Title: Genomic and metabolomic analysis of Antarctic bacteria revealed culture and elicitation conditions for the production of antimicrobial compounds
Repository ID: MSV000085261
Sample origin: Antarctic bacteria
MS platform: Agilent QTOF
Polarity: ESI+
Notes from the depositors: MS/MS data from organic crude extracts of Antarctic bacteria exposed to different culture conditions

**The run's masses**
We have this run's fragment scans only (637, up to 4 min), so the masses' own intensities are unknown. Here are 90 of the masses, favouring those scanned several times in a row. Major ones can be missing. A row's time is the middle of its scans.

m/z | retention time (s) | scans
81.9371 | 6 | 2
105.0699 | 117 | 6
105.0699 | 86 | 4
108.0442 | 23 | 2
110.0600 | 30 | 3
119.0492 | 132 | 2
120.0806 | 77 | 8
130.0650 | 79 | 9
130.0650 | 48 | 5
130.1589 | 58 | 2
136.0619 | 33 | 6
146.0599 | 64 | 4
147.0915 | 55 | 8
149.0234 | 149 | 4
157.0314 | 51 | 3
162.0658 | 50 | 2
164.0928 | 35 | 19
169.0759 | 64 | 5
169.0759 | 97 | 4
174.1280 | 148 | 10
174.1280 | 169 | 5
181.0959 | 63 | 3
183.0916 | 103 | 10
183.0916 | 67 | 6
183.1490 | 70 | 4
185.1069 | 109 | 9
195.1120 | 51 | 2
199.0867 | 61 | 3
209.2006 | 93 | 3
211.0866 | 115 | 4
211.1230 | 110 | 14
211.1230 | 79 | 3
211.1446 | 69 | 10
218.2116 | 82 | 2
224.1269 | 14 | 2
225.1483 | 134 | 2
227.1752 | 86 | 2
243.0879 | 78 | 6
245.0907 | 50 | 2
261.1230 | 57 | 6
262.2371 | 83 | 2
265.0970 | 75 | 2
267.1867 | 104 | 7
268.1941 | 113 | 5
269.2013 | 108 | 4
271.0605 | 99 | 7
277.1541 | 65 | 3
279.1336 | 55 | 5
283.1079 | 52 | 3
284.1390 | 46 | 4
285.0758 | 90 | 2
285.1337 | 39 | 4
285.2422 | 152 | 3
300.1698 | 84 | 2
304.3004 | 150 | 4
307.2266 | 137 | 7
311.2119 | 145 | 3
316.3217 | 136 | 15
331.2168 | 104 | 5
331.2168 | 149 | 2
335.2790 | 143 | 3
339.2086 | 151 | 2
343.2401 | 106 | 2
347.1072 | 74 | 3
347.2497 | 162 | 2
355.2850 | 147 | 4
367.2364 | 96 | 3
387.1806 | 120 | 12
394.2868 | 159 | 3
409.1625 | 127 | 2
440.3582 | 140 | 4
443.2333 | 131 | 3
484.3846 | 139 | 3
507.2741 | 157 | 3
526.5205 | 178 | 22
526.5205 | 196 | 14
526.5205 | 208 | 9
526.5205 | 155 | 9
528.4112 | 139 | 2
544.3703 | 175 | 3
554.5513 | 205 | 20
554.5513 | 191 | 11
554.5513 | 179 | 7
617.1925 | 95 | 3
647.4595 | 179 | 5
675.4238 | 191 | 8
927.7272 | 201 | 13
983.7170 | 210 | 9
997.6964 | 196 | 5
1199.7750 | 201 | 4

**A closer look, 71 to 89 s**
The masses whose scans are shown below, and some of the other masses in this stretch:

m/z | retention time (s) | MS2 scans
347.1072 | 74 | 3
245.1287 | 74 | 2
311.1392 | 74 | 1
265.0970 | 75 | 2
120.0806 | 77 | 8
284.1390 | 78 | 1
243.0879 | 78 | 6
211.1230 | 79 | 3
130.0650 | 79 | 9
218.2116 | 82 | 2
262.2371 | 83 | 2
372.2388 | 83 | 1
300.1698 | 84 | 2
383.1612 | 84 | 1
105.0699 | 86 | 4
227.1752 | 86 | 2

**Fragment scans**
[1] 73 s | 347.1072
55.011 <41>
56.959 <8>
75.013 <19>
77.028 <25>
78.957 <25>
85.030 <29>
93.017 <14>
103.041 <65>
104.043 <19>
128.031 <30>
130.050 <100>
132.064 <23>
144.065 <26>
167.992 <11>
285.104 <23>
Small ions: 132.064 C5H10NO3+, 130.050 C5H8NO3+. Formula: undetermined. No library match.

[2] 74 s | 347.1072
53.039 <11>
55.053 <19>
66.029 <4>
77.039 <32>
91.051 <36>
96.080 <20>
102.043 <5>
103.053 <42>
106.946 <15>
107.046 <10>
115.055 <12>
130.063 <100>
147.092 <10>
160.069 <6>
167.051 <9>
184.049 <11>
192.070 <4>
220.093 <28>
Small ions: 77.039 C6H5+, 55.053 C4H7+, 53.039 C4H5+. Formula: undetermined. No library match.

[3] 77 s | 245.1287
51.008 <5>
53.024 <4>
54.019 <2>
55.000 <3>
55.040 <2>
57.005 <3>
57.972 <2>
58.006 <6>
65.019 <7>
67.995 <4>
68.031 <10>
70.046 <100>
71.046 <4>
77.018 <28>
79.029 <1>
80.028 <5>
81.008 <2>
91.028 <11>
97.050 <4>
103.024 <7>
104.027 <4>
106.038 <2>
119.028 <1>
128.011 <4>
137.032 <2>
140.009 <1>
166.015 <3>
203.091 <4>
Best ion formula, uncertain: C14H17N2O2+. This scan alone may not settle the call. Some main peaks are unassigned, so the spectrum may be mixed.

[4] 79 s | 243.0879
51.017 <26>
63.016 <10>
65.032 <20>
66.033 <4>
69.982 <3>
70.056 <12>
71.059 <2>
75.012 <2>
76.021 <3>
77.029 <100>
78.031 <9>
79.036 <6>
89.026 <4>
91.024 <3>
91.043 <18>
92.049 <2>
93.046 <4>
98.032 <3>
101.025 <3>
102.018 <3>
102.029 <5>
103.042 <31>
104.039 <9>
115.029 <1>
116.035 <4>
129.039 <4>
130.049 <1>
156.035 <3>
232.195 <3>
Composition C12H11N4O2+; not identified further. This scan alone may not settle the call. Some main peaks are unassigned, so the spectrum may be mixed.

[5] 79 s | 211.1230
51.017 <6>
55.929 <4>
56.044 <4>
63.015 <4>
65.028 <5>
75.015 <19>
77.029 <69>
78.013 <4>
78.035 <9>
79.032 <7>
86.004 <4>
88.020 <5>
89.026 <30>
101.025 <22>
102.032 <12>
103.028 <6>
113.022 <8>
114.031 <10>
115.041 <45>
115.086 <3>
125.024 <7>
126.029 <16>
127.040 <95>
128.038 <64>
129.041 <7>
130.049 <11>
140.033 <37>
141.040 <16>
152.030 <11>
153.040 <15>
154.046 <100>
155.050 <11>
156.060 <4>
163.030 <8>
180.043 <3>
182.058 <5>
Composition C14H15N2+; not identified further. This scan alone may not settle the call. Some main peaks are unassigned, so the spectrum may be mixed.

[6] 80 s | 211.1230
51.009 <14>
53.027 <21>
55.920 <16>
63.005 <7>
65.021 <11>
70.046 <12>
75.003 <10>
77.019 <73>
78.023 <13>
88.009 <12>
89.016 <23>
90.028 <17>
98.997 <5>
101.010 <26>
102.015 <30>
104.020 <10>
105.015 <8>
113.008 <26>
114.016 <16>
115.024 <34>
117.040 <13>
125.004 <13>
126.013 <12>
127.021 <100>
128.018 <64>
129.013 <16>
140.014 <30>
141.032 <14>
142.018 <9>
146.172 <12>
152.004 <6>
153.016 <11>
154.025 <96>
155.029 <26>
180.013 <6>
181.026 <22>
Composition C14H15N2+; not identified further. This scan alone may not settle the call. Some main peaks are unassigned, so the spectrum may be mixed.

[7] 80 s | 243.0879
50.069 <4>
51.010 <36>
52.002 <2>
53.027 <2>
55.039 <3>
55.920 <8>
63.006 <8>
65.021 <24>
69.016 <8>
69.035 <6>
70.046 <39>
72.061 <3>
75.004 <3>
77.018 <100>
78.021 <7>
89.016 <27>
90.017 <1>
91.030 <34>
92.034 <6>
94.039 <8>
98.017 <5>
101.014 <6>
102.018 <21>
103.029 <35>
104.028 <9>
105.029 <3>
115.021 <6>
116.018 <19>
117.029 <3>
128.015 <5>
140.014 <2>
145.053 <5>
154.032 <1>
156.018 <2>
Composition C12H11N4O2+; not identified further. This scan alone may not settle the call. Some main peaks are unassigned, so the spectrum may be mixed.

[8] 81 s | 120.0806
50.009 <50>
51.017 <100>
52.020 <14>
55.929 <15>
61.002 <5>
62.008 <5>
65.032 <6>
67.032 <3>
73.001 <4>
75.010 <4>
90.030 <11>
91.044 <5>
Best ion formula, uncertain: C8H10N+. Some main peaks are unassigned, so the spectrum may be mixed.

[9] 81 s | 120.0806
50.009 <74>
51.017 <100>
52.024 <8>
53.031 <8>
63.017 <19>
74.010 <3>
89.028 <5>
Best ion formula, uncertain: C8H10N+. Some main peaks are unassigned, so the spectrum may be mixed.

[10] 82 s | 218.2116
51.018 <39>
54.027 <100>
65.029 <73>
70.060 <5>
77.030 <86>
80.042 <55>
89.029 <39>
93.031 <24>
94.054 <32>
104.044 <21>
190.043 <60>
Best ion formula, uncertain: C12H28NO2+. This scan alone may not settle the call. Some main peaks are unassigned, so the spectrum may be mixed.

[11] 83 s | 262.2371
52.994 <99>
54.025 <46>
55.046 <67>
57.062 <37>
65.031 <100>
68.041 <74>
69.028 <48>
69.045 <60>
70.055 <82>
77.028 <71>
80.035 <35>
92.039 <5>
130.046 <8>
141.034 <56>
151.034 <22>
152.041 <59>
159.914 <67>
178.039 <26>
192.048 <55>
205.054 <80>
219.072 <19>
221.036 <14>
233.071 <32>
Best ion formula, uncertain: C14H32NO3+. This scan alone may not settle the call. Some main peaks are unassigned, so the spectrum may be mixed.

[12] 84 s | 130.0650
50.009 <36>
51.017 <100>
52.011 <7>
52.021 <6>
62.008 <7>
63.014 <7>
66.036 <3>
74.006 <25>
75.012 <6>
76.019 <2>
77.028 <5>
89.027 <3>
Best ion formula, uncertain: C9H8N+. Some main peaks are unassigned, so the spectrum may be mixed.

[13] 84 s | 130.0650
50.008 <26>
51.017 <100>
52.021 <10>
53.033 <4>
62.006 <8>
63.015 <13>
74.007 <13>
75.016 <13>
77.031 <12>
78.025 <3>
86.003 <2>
Best ion formula, uncertain: C9H8N+. Some main peaks are unassigned, so the spectrum may be mixed.

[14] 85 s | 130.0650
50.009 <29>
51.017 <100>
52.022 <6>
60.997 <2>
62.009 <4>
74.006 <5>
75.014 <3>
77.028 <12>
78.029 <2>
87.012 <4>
Best ion formula, uncertain: C9H8N+. Some main peaks are unassigned, so the spectrum may be mixed.

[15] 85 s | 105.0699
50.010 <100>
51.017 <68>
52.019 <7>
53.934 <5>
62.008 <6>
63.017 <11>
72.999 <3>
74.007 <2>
Composition C8H9+; not identified further. Some main peaks are unassigned, so the spectrum may be mixed.

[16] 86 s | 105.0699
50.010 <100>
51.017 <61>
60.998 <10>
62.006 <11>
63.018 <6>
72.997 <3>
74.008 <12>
Composition C8H9+; not identified further. Some main peaks are unassigned, so the spectrum may be mixed.

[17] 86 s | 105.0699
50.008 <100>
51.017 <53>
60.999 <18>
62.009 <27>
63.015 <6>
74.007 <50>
Composition C8H9+; not identified further. Some main peaks are unassigned, so the spectrum may be mixed.

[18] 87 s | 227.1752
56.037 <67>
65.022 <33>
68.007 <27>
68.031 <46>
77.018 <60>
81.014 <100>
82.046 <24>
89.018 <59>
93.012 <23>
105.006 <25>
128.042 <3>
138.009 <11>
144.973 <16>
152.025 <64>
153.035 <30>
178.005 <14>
Best ion formula, uncertain: C12H23N2O2+. This scan alone may not settle the call. Some main peaks are unassigned, so the spectrum may be mixed.

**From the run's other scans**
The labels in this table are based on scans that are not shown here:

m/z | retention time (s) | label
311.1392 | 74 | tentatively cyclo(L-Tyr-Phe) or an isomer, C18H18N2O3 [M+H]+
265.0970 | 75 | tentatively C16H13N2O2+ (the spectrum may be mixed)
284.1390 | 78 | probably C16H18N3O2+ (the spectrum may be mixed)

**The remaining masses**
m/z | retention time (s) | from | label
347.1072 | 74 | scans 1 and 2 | not assigned
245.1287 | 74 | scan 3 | tentatively C14H17N2O2+ (the spectrum may be mixed)
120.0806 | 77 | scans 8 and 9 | tentatively C8H10N+ (the spectrum may be mixed)
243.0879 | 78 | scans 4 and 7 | probably C12H11N4O2+ (the spectrum may be mixed)
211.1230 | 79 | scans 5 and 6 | probably C14H15N2+ (the spectrum may be mixed)
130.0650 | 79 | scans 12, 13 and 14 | tentatively C9H8N+ (the spectrum may be mixed)
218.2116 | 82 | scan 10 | tentatively C12H28NO2+ (the spectrum may be mixed)
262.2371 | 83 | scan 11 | tentatively C14H32NO3+ (the spectrum may be mixed)
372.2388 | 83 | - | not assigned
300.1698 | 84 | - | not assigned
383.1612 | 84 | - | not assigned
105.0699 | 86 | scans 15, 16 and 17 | probably C8H9+ (the spectrum may be mixed)
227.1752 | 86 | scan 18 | tentatively C12H23N2O2+ (the spectrum may be mixed)